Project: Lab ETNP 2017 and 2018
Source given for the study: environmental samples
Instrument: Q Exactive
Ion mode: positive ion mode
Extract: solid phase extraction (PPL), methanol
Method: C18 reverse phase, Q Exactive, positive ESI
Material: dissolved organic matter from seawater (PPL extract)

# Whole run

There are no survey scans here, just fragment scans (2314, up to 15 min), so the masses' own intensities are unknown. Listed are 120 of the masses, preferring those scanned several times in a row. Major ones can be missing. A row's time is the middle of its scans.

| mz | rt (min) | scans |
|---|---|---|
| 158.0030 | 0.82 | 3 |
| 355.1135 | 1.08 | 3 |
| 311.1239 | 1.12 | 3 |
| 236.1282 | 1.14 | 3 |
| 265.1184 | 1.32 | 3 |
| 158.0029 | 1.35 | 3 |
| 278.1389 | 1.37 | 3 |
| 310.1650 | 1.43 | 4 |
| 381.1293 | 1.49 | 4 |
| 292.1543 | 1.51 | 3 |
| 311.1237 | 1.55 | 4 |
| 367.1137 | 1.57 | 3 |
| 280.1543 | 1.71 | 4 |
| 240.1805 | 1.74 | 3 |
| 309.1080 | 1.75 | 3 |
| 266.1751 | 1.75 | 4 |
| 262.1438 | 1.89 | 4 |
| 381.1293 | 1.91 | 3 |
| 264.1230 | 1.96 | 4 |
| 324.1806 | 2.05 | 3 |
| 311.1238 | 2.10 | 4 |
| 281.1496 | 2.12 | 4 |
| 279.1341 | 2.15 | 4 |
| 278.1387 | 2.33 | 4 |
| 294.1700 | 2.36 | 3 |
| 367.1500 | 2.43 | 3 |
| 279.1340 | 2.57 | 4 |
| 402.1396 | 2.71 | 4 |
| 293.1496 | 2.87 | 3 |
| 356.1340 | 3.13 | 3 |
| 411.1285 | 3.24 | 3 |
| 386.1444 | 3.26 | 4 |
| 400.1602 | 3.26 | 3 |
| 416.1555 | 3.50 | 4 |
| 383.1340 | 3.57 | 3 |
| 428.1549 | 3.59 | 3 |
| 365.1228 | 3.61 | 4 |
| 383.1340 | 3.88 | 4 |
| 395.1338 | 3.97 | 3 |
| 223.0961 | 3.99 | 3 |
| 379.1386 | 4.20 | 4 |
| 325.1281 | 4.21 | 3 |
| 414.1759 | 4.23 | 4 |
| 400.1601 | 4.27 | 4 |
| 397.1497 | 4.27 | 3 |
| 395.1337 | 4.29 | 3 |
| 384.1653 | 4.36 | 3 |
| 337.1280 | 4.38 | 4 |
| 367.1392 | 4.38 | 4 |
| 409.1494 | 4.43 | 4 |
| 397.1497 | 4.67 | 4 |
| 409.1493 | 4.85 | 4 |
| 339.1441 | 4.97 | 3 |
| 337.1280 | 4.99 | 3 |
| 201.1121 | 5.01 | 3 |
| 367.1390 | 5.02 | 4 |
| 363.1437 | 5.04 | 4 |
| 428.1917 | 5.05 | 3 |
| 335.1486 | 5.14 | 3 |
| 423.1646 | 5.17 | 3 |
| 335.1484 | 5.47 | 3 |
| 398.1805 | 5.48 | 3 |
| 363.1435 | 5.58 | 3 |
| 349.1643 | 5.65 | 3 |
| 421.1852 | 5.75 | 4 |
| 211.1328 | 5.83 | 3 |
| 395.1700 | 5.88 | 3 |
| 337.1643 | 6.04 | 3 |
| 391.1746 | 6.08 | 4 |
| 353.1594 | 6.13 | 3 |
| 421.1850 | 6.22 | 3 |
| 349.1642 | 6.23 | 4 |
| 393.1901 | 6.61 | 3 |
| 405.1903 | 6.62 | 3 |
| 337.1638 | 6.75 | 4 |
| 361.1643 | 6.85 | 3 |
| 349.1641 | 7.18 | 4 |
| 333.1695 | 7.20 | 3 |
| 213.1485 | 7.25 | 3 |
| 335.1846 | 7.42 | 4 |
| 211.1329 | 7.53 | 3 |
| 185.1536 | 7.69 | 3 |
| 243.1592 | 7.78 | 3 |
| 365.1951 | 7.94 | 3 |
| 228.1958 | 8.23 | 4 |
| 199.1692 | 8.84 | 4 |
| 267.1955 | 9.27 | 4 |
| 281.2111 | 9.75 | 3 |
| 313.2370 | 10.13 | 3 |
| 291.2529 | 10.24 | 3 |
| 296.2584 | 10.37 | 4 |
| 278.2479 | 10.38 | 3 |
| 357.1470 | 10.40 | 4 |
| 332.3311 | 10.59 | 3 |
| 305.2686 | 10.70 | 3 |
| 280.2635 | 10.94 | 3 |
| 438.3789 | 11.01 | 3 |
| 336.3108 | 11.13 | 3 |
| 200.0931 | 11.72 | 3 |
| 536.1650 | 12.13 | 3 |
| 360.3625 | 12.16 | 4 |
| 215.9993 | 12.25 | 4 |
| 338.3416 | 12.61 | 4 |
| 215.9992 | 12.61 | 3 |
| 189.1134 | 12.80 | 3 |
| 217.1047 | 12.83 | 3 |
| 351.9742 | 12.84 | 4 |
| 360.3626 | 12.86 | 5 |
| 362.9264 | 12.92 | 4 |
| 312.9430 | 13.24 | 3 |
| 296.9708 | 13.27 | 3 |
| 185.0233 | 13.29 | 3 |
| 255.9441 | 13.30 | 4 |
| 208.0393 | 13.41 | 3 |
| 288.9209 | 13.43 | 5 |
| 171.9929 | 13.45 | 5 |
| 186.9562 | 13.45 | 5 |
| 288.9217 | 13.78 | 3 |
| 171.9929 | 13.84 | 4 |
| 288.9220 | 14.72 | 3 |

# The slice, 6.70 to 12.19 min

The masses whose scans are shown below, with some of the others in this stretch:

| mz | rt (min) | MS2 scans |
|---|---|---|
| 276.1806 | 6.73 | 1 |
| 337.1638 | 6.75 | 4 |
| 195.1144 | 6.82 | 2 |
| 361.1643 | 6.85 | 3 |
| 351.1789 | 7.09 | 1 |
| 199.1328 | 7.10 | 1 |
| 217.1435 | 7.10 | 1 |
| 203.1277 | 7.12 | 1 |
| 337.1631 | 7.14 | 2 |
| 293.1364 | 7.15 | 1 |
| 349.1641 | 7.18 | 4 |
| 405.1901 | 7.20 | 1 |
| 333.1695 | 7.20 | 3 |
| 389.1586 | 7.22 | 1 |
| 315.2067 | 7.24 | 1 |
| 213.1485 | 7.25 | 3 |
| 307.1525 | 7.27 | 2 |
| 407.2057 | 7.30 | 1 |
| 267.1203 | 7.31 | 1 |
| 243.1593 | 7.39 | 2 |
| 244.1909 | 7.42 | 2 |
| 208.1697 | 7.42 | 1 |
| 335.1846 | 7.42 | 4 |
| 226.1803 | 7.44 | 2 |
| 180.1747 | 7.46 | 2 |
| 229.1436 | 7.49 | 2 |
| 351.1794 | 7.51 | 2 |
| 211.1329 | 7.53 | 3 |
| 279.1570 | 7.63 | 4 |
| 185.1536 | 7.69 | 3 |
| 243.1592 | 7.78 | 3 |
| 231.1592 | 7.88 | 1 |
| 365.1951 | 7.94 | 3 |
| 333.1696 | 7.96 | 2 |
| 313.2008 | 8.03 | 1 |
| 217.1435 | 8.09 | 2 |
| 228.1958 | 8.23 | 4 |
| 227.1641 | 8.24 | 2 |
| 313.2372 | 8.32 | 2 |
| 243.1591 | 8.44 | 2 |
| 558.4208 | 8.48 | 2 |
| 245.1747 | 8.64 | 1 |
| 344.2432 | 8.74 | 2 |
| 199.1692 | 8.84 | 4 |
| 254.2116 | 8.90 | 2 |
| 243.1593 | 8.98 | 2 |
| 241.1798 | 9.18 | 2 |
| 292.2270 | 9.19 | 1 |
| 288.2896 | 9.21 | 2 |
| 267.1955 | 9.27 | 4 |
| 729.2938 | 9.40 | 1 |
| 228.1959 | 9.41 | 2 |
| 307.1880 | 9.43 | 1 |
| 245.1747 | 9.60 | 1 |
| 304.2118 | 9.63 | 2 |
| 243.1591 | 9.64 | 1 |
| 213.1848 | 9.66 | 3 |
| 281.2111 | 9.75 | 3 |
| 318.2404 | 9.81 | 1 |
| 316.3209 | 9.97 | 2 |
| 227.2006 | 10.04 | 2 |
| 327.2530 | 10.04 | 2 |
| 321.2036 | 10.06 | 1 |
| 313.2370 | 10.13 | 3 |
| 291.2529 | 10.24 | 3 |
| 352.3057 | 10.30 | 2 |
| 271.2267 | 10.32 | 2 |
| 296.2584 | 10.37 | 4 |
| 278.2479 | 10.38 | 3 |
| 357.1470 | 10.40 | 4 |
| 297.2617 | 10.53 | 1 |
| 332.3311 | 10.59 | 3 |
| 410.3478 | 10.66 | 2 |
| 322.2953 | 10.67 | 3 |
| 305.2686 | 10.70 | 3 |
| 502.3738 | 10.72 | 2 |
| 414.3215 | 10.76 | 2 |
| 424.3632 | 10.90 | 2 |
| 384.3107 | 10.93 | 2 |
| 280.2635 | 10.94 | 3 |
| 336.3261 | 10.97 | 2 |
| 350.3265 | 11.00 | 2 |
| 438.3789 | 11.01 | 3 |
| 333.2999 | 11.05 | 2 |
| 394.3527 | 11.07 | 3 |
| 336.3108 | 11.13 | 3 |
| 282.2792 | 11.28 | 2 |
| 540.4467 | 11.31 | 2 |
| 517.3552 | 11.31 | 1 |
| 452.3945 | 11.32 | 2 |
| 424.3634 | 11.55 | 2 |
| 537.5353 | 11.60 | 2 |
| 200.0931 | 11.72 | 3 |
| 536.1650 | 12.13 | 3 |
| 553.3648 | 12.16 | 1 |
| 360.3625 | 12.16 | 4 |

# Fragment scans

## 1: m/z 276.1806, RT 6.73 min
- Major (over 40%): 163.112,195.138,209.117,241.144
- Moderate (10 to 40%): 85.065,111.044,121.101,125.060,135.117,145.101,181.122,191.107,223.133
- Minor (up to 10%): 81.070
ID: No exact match. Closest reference: 4-Oxododecanedioic acid, O=C(O)CCCCCCCC(=O)CCC(=O)O ([M+NH4]+ 262.1649), shifted by +14.0157 (+CH2). Formula C13H22O5, [M+NH4]+. The link is tentative.
Peak formulas, by exact mass: 85.065: C5H9O+; 111.044: C6H7O2+; 121.101: C9H13+; 125.060: C7H9O2+; 135.117: C10H15+; 145.101: C11H13+; 163.112: C11H15O+; 181.122: C11H17O2+; 191.107: C12H15O2+; 195.138: C12H19O2+; 209.117: C12H17O3+; 223.133: C13H19O3+; 241.144: C13H21O4+

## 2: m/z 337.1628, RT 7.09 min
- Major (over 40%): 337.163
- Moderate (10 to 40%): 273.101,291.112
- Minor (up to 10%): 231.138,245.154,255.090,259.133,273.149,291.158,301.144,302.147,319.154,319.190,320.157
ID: Neutral losses: CH2O2 to 291.158.

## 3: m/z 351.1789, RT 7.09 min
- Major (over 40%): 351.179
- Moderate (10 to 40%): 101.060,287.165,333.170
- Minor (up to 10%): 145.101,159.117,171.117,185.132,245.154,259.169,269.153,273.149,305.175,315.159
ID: Likely formula C19H26O6 ([M+H]+, ion C19H27O6+).
Peak formulas, by exact mass: 101.060: C5H9O2+; 145.101: C11H13+; 159.117: C12H15+; 171.117: C13H15+; 185.132: C14H17+; 245.154: C16H21O2+; 259.169: C17H23O2+; 269.153: C18H21O2+; 273.149: C17H21O3+; 287.165: C18H23O3+; 305.175: C18H25O4+; 315.159: C19H23O4+; 333.170: C19H25O5+; 351.179: C19H27O6+ (precursor)

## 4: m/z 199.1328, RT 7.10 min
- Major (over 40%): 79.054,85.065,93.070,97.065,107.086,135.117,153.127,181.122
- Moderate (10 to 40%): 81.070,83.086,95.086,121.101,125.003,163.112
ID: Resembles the [M+H-H2O]+ spectrum of 10-Hydroxydecanoic acid (O=C(O)CCCCCCCCCO, m/z 171.1380); the precursor differs by +CO. That gives C11H19O3+. The scaffold is a hypothesis.
Peak formulas, by exact mass: 79.054: C6H7+; 81.070: C6H9+; 83.086: C6H11+; 85.065: C5H9O+; 93.070: C7H9+; 95.086: C7H11+; 97.065: C6H9O+; 107.086: C8H11+; 135.117: C10H15+; 153.127: C10H17O+; 163.112: C11H15O+; 181.122: C11H17O2+

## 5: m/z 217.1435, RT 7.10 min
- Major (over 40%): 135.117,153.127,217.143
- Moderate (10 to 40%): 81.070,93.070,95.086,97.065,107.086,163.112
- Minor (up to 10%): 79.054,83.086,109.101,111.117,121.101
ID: [M+H]+ of C11H20O4; probably Undecanedioic acid, O=C(O)CCCCCCCCCC(=O)O or a near isomer. Class: Fatty Acyls.
Structure candidates for C11H20O4 [M+H]+, most likely first: Undecanedioic acid, O=C(O)CCCCCCCCCC(=O)O, p=0.45; not listed, p=0.55
Peak formulas, by exact mass: 79.054: C6H7+; 81.070: C6H9+; 83.086: C6H11+; 93.070: C7H9+; 95.086: C7H11+; 97.065: C6H9O+; 107.086: C8H11+; 109.101: C8H13+; 111.117: C8H15+; 121.101: C9H13+; 135.117: C10H15+; 153.127: C10H17O+; 163.112: C11H15O+; 217.143: C11H21O4+ (precursor)

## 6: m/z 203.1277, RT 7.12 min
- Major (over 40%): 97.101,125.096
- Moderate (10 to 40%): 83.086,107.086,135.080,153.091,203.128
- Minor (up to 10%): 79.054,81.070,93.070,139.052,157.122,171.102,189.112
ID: Tentatively COC(=O)CCCCCCCC(=O)O or a related isomer (C10H18O4, [M+H]+).
Structure candidates for C10H18O4 [M+H]+, most likely first: COC(=O)CCCCCCCC(=O)O, p=0.39; Sebacic acid, O=C(O)CCCCCCCCC(=O)O, p=0.09; not listed, p=0.52
Peak formulas, by exact mass: 79.054: C6H7+; 81.070: C6H9+; 83.086: C6H11+; 93.070: C7H9+; 97.101: C7H13+; 107.086: C8H11+; 125.096: C8H13O+; 135.080: C9H11O+; 153.091: C9H13O2+; 157.122: C9H17O2+; 171.102: C9H15O3+; 203.128: C10H19O4+ (precursor)

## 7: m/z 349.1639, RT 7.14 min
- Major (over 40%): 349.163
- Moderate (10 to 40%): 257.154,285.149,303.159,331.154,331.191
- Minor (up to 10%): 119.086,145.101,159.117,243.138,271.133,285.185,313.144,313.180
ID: Likely formula C19H24O6 ([M+H]+, ion C19H25O6+).
Peak formulas, by exact mass: 119.086: C9H11+; 145.101: C11H13+; 159.117: C12H15+; 243.138: C16H19O2+; 257.154: C17H21O2+; 271.133: C17H19O3+; 285.149: C18H21O3+; 303.159: C18H23O4+; 313.144: C19H21O4+; 331.154: C19H23O5+; 349.163: C19H25O6+ (precursor)

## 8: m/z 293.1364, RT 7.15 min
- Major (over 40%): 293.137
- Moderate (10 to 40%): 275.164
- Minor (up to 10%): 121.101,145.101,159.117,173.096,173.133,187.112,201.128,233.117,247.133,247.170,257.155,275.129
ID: Best ion formula, uncertain: C14H22NaO5+. Another ion of the same compound would help confirm this.
Peak formulas, by exact mass: 121.101: C9H13+; 145.101: C11H13+; 159.117: C12H15+; 173.096: C12H13O+; 173.133: C13H17+; 187.112: C13H15O+; 201.128: C14H17O+; 233.117: C14H17O3+; 293.137: C14H22NaO5+ (precursor)

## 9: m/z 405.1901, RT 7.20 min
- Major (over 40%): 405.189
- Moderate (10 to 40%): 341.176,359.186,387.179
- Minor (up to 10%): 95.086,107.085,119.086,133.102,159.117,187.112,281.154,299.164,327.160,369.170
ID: Likely formula C22H28O7 ([M+H]+, ion C22H29O7+).
Peak formulas, by exact mass: 95.086: C7H11+; 107.085: C8H11+; 119.086: C9H11+; 133.102: C10H13+; 159.117: C12H15+; 187.112: C13H15O+; 281.154: C19H21O2+; 299.164: C19H23O3+; 327.160: C20H23O4+; 341.176: C21H25O4+; 359.186: C21H27O5+; 369.170: C22H25O5+; 405.189: C22H29O7+ (precursor)

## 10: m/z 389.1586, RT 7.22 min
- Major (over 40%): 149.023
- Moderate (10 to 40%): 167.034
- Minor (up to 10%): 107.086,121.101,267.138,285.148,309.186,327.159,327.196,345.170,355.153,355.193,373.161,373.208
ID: Best ion formula, uncertain: C19H26NaO7+. A better scan would help confirm this.
Peak formulas, by exact mass: 149.023: C8H5O3+; 167.034: C8H7O4+

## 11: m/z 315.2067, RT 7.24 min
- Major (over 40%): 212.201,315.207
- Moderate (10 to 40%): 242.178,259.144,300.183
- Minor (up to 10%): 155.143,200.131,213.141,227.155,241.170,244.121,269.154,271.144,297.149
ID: Ion formula C19H27N2O2+; adduct and structure open. A better scan would help confirm this.
Peak formulas, by exact mass: 200.131: C13H16N2+•; 227.155: C15H19N2+; 241.170: C16H21N2+; 242.178: C16H22N2+•; 259.144: C15H19N2O2+; 300.183: C18H24N2O2+•; 315.207: C19H27N2O2+ (precursor)

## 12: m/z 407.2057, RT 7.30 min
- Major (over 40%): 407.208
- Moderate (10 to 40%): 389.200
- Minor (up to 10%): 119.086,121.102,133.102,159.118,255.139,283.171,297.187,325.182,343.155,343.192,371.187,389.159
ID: Ion formula C22H31O7+; adduct and structure open. A better scan would help confirm this.

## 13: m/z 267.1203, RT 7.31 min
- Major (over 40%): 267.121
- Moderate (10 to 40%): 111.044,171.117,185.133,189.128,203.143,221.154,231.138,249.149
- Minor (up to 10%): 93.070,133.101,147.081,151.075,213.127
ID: Best ion formula, uncertain: C12H20NaO5+. A better scan would help confirm this.

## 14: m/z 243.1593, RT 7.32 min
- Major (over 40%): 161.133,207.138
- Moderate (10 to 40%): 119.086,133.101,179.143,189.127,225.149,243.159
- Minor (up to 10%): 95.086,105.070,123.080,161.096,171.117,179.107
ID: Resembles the [M+H]+ spectrum of Dodecanedioic acid (O=C(O)CCCCCCCCCCC(=O)O, m/z 231.1591); the precursor differs by +C. That gives C13H22O4 ([M+H]+). The scaffold is a hypothesis.
Peak formulas, by exact mass: 95.086: C7H11+; 105.070: C8H9+; 119.086: C9H11+; 123.080: C8H11O+; 133.101: C10H13+; 161.133: C12H17+; 171.117: C13H15+; 179.143: C12H19O+; 189.127: C13H17O+; 207.138: C13H19O2+; 225.149: C13H21O3+; 243.159: C13H23O4+ (precursor)

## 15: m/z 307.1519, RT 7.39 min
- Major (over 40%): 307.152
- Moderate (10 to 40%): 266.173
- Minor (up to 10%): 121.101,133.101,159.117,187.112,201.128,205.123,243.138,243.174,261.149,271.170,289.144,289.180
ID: Best ion formula, uncertain: C15H24NaO5+. A better scan would help confirm this.

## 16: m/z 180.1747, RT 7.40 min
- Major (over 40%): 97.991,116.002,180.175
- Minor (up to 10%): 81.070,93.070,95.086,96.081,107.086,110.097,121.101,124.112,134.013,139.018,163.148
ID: Ion formula C12H22N+; adduct and structure open. A better scan would help confirm this. Some main peaks are unassigned, so the spectrum may be mixed.

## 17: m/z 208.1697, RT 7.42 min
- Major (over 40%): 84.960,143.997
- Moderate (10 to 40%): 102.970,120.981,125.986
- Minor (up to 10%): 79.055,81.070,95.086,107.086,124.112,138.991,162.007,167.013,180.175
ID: Ion formula C13H22NO+; adduct and structure open. Another ion of the same compound would help confirm this. Some main peaks are unassigned, so the spectrum may be mixed.

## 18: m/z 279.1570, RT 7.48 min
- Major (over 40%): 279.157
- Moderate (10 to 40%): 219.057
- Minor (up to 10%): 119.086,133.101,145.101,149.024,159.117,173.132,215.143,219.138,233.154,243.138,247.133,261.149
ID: Ion formula C14H24NaO4+; adduct and structure open. Another ion of the same compound would help confirm this.

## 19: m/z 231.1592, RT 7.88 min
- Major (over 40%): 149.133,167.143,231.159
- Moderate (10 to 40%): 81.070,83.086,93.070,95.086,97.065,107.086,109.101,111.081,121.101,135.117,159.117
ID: Neutral formula C12H22O4 ([M+H]+); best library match Dodecanedioic acid, SMILES O=C(O)CCCCCCCCCCC(=O)O. The spectrum does not place double bonds or branches. (Fatty Acyls).
Peak formulas, by exact mass: 81.070: C6H9+; 83.086: C6H11+; 93.070: C7H9+; 95.086: C7H11+; 97.065: C6H9O+; 107.086: C8H11+; 109.101: C8H13+; 111.081: C7H11O+; 121.101: C9H13+; 135.117: C10H15+; 149.133: C11H17+; 159.117: C12H15+; 167.143: C11H19O+; 231.159: C12H23O4+ (precursor)

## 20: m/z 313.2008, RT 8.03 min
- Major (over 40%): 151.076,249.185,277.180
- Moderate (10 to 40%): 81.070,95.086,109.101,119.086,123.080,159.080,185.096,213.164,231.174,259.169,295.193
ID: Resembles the [M+H-H2O]+ spectrum of FA 18:2;O3 (m/z 311.2217); the precursor differs by +O -CH2. Ion formula C17H29O5+. The formula is firmer than the structure.
Peak formulas, by exact mass: 81.070: C6H9+; 95.086: C7H11+; 109.101: C8H13+; 119.086: C9H11+; 123.080: C8H11O+; 151.076: C9H11O2+; 231.174: C16H23O+; 259.169: C17H23O2+; 277.180: C17H25O3+

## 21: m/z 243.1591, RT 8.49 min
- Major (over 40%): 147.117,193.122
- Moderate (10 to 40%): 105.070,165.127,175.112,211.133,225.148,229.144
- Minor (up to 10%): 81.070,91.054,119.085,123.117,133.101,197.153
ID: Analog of Methyl jasmonate (CCC=CCC1C(=O)CCC1CC(=O)OC); mass difference +18.0106, +H2O. That gives C13H23O4+. The scaffold is a hypothesis.
Peak formulas, by exact mass: 81.070: C6H9+; 91.054: C7H7+; 105.070: C8H9+; 119.085: C9H11+; 123.117: C9H15+; 133.101: C10H13+; 147.117: C11H15+; 165.127: C11H17O+; 175.112: C12H15O+; 193.122: C12H17O2+; 211.133: C12H19O3+; 225.148: C13H21O3+

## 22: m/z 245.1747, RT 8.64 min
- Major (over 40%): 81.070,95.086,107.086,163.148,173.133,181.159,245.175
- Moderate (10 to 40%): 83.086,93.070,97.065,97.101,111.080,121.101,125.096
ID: Formula C13H24O4, ion [M+H]+. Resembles Brassylic acid (O=C(O)CCCCCCCCCCCC(=O)O) but not peak for peak; possibly an isomer. Shorthand FA 13:1;O2. The spectrum does not place double bonds or branches.
Peak formulas, by exact mass: 81.070: C6H9+; 83.086: C6H11+; 93.070: C7H9+; 95.086: C7H11+; 97.065: C6H9O+; 97.101: C7H13+; 107.086: C8H11+; 111.080: C7H11O+; 121.101: C9H13+; 125.096: C8H13O+; 163.148: C12H19+; 173.133: C13H17+; 181.159: C12H21O+; 245.175: C13H25O4+ (precursor)

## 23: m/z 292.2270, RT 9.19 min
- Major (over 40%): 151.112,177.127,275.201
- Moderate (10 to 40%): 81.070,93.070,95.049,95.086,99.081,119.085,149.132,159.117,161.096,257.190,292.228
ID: Best ion formula, uncertain: C18H30NO2+.
Peak formulas, by exact mass: 81.070: C6H9+; 93.070: C7H9+; 95.049: C6H7O+; 95.086: C7H11+; 99.081: C6H11O+; 119.085: C9H11+; 149.132: C11H17+; 151.112: C10H15O+; 159.117: C12H15+; 161.096: C11H13O+; 177.127: C12H17O+; 257.190: C18H25O+; 275.201: C18H27O2+; 292.228: C18H30NO2+ (precursor)

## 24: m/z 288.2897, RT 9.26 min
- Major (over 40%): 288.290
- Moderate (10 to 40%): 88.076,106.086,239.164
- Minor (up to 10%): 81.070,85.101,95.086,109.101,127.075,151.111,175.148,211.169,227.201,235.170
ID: Ion formula C17H38NO2+; adduct and structure open.
Peak formulas, by exact mass: 81.070: C6H9+; 85.101: C6H13+; 88.076: C4H10NO+; 95.086: C7H11+; 106.086: C4H12NO2+; 109.101: C8H13+; 288.290: C17H38NO2+ (precursor)

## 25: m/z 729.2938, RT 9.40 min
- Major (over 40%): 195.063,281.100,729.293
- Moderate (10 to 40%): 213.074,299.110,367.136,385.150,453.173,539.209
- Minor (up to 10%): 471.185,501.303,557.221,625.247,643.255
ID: Likely formula C32H50O17 ([M+Na]+, ion C32H50NaO17+). Class: Carboxylic acids and derivatives.
Structure candidates for C32H50O17 [M+Na]+, most likely first: CC(O)CC(=O)OC(C)CC(=O)OC(C)CC(=O)OC(C)CC(=O)OC(C)CC(=O)OC(C)CC(=O)OC(C)CC(=O)OC(C)CC(=O)O (in silico), p=0.23; not listed, p=0.77
Peak formulas, by exact mass: 195.063: C8H12NaO4+; 213.074: C8H14NaO5+; 281.100: C12H18NaO6+; 299.110: C12H20NaO7+; 367.136: C16H24NaO8+; 385.150: C18H25O9+; 453.173: C20H30NaO10+; 471.185: C22H31O11+; 501.303: C24H46NaO9+; 539.209: C24H36NaO12+; 625.247: C28H42NaO14+; 729.293: C32H50NaO17+ (precursor)

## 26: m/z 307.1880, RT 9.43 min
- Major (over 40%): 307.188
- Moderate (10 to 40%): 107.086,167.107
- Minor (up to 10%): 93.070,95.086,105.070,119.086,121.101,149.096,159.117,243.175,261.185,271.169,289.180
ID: Ion formula C16H28NaO4+; adduct and structure open. Another ion of the same compound would help confirm this.
Peak formulas, by exact mass: 93.070: C7H9+; 95.086: C7H11+; 105.070: C8H9+; 107.086: C8H11+; 119.086: C9H11+; 121.101: C9H13+; 149.096: C10H13O+; 159.117: C12H15+; 167.107: C10H15O2+; 307.188: C16H28NaO4+ (precursor)

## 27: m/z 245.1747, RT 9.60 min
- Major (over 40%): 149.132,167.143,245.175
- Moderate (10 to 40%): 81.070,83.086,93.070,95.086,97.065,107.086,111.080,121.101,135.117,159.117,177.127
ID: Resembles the [M+H]+ spectrum of Dodecanedioic acid (O=C(O)CCCCCCCCCCC(=O)O, m/z 231.1591); the precursor differs by +CH2. So [M+H]+ of C13H24O4. Likely change: one more CH2 (methylated form or homolog). The link is tentative.
Peak formulas, by exact mass: 81.070: C6H9+; 83.086: C6H11+; 93.070: C7H9+; 95.086: C7H11+; 97.065: C6H9O+; 107.086: C8H11+; 111.080: C7H11O+; 121.101: C9H13+; 135.117: C10H15+; 149.132: C11H17+; 159.117: C12H15+; 167.143: C11H19O+; 177.127: C12H17O+; 245.175: C13H25O4+ (precursor)

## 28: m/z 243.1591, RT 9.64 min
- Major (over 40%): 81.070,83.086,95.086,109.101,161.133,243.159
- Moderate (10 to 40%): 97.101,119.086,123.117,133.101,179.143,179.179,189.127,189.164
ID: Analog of Dodecanedioic acid (O=C(O)CCCCCCCCCCC(=O)O); mass difference +12.0000, +C. Likely C13H22O4, observed as [M+H]+. The link is tentative.
Peak formulas, by exact mass: 81.070: C6H9+; 83.086: C6H11+; 95.086: C7H11+; 97.101: C7H13+; 109.101: C8H13+; 119.086: C9H11+; 123.117: C9H15+; 133.101: C10H13+; 161.133: C12H17+; 179.143: C12H19O+; 189.127: C13H17O+; 243.159: C13H23O4+ (precursor)

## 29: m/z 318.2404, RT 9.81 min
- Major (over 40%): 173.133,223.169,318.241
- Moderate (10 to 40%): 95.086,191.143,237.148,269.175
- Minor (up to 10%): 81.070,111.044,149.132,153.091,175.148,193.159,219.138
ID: Ion formula C18H33NNaO2+; adduct and structure open. Another ion of the same compound would help confirm this.
Peak formulas, by exact mass: 81.070: C6H9+; 95.086: C7H11+; 111.044: C6H7O2+; 149.132: C11H17+; 153.091: C9H13O2+; 173.133: C13H17+; 175.148: C13H19+; 191.143: C13H19O+; 193.159: C13H21O+; 223.169: C14H23O2+; 318.241: C18H33NNaO2+ (precursor)

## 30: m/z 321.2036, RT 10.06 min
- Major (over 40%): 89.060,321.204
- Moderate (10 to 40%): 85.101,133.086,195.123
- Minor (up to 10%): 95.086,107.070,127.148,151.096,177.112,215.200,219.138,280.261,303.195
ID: Likely formula C17H30O4 ([M+Na]+, ion C17H30NaO4+). Another ion of the same compound would help confirm this.
Peak formulas, by exact mass: 85.101: C6H13+; 107.070: C4H11O3+; 151.096: C6H15O4+; 321.204: C17H30NaO4+ (precursor)

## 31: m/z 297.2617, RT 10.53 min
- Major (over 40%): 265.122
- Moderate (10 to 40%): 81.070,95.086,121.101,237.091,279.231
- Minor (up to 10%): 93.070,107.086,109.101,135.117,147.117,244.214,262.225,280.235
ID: Ion formula C18H34NO2+; adduct and structure open. What was isolated is the M+1 isotope of that ion.

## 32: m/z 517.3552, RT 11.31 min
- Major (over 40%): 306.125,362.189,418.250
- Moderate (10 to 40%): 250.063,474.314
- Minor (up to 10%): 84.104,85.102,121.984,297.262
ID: Ranked ion formulas (unconfirmed): C31H50ClN2O2+ 0.21.

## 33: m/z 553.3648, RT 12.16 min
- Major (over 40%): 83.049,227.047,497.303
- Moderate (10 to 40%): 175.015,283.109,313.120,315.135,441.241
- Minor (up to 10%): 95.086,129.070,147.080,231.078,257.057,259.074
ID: Neutral losses: C4H8 to 497.303. Ranked ion formulas (unconfirmed): C31H54O6P+ 0.56. If right, neutral C31H53O6P, [M+H]+. Assuming C31H54O6P+: assigned ions: 497.303 C27H46O6P+, 441.241 C23H38O6P+, 315.135 C15H24O5P+, 313.120 C15H22O5P+, 283.109 C14H20O4P+, 259.074 C11H16O5P+, 257.057 C11H14O5P+, 231.078 C10H16O4P+, 227.047 C10H12O4P+, 175.015 C6H8O4P+, 147.080 C10H11O+, 129.070 C10H9+, 95.086 C7H11+, 83.049 C5H7O+.

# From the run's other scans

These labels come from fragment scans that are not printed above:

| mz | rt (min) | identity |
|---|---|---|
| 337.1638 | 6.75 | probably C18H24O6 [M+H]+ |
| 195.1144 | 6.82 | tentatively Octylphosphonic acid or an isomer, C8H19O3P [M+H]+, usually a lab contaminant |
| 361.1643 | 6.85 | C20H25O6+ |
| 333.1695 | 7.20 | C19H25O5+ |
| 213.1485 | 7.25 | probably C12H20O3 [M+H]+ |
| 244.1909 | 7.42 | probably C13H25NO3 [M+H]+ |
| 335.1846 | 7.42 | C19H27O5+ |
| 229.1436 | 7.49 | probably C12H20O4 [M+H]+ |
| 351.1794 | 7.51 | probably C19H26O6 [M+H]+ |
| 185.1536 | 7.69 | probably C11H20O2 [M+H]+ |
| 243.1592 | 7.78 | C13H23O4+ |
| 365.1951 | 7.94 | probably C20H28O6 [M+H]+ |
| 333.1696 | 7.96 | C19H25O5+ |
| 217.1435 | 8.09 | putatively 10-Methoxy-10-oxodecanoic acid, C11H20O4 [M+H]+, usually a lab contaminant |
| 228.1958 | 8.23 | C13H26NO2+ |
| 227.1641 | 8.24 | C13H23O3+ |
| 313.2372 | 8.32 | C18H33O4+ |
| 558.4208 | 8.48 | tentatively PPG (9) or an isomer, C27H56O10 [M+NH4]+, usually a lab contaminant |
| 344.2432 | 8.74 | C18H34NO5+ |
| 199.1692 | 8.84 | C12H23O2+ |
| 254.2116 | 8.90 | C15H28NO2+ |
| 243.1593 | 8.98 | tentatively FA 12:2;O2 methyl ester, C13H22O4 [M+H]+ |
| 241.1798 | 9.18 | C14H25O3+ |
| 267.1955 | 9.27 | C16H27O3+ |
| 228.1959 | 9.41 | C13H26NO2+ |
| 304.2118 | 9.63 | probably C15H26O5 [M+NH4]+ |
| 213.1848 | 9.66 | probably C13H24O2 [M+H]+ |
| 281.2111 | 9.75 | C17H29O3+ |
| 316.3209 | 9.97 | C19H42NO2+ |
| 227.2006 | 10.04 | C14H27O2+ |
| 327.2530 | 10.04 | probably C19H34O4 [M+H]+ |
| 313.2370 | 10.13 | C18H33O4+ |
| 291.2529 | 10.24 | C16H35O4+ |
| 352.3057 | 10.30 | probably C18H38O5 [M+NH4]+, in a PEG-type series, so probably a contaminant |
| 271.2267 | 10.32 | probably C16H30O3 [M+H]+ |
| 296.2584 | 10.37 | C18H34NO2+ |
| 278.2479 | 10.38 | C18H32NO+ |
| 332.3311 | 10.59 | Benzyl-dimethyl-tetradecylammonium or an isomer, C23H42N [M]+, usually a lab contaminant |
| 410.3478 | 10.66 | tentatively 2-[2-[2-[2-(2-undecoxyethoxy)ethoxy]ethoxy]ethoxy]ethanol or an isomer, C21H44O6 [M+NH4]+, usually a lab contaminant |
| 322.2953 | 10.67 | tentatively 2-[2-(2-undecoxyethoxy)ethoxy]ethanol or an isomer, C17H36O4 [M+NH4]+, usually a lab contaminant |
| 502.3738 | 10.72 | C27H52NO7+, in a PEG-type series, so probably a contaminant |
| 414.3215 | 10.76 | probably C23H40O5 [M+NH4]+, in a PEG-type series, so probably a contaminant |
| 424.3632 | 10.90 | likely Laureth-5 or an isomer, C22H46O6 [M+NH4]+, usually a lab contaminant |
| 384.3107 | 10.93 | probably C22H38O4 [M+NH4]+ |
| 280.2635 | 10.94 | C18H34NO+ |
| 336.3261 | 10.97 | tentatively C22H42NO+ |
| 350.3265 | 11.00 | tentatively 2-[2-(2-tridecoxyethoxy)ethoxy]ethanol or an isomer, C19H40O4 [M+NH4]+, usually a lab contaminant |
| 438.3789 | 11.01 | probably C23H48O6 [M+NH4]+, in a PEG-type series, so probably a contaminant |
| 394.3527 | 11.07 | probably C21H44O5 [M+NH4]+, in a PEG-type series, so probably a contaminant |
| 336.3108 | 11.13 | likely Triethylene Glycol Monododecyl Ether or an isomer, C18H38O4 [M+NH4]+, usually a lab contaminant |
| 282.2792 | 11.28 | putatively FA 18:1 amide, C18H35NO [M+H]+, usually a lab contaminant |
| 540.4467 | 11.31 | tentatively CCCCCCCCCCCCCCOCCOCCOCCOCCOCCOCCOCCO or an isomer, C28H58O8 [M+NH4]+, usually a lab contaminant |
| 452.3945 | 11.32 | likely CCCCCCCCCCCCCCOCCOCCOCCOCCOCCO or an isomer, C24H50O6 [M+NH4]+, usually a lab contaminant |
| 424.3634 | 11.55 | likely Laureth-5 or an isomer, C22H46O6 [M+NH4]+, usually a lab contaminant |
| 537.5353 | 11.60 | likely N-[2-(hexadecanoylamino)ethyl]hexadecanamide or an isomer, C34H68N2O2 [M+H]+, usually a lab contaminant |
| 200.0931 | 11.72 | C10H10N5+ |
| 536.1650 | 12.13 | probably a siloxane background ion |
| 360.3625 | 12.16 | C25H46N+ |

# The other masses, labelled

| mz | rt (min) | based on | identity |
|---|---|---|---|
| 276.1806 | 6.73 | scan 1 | probably C13H22O5 [M+NH4]+ |
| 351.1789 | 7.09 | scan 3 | probably C19H26O6 [M+H]+ |
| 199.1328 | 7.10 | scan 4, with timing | probably [M+H-H2O]+ of the molecule that gives 217.1435 (likely Undecanedioic acid or an isomer) |
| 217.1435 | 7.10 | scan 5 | likely Undecanedioic acid or an isomer, C11H20O4 [M+H]+ |
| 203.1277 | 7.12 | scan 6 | tentatively COC(=O)CCCCCCCC(=O)O or an isomer, C10H18O4 [M+H]+ |
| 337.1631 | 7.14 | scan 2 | unassigned |
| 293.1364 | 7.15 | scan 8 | tentatively C14H22NaO5+ |
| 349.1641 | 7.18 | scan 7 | probably C19H24O6 [M+H]+ |
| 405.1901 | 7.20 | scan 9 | probably C22H28O7 [M+H]+ |
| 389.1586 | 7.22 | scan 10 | tentatively C19H26NaO7+ |
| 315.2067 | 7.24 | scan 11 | probably C19H27N2O2+ |
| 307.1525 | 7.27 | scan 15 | tentatively C15H24NaO5+ |
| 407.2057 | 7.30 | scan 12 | probably C22H31O7+ |
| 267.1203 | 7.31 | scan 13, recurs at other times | tentatively C12H20NaO5+ (perhaps background, or a peak's tail) |
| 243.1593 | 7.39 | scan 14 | probably C13H22O4 [M+H]+ |
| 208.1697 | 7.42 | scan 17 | probably C13H22NO+ (the spectrum may be mixed) |
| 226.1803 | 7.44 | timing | probably [M+H-H2O]+ of the molecule that gives 244.1909 (C13H25NO3) |
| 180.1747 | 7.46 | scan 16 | probably C12H22N+ (the spectrum may be mixed) |
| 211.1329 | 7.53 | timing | probably [M+H-H2O]+ of the molecule that gives 229.1436 (C12H20O4) |
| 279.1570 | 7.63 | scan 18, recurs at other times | probably C14H24NaO4+ (perhaps background, or a peak's tail) |
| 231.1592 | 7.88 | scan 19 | putatively Dodecanedioic acid or an isomer, C12H22O4 [M+H]+ |
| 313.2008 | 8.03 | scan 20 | C17H29O5+ |
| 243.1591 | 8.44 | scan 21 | C13H23O4+ |
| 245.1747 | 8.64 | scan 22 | tentatively Brassylic acid or an isomer, C13H24O4 [M+H]+, usually a lab contaminant |
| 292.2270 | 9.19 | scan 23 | tentatively C18H30NO2+ |
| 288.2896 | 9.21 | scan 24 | C17H38NO2+ |
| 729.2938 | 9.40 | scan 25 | probably C32H50O17 [M+Na]+ |
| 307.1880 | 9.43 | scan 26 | probably C16H28NaO4+ |
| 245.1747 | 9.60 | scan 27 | probably C13H24O4 [M+H]+ |
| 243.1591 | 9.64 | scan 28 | probably C13H22O4 [M+H]+ |
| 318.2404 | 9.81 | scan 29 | probably C18H33NNaO2+ |
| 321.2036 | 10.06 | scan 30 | probably C17H30O4 [M+Na]+ |
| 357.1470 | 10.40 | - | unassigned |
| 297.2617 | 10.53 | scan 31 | perhaps an isotope peak of C18H34NO2+ |
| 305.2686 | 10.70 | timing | probably [M+H]+ of the molecule that gives 322.2953 (tentatively 2-[2-(2-undecoxyethoxy)ethoxy]ethanol or an isomer), usually a lab contaminant |
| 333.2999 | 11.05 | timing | probably [M+H]+ of the molecule that gives 350.3265 (tentatively 2-[2-(2-tridecoxyethoxy)ethoxy]ethanol or an isomer), usually a lab contaminant |
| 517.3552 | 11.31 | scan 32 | unassigned |
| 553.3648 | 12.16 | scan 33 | unassigned |

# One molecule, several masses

- At 7.10 min, 2 masses probably come from one molecule, likely Undecanedioic acid or an isomer (C11H20O4): 217.1435 [M+H]+ and 199.1328 [M+H-H2O]+.
- At 7.42 min, 2 masses probably come from one molecule, C13H25NO3: 244.1909 [M+H]+ and 226.1803 [M+H-H2O]+.
- At 7.49 min, 2 masses probably come from one molecule, C12H20O4: 229.1436 [M+H]+ and 211.1329 [M+H-H2O]+.
- At 10.67 min, 2 masses probably come from one molecule, tentatively 2-[2-(2-undecoxyethoxy)ethoxy]ethanol or an isomer (C17H36O4), usually a lab contaminant: 322.2953 [M+NH4]+ and 305.2686 [M+H]+.
- At 11.00 min, 2 masses probably come from one molecule, tentatively 2-[2-(2-tridecoxyethoxy)ethoxy]ethanol or an isomer (C19H40O4), usually a lab contaminant: 350.3265 [M+NH4]+ and 333.2999 [M+H]+.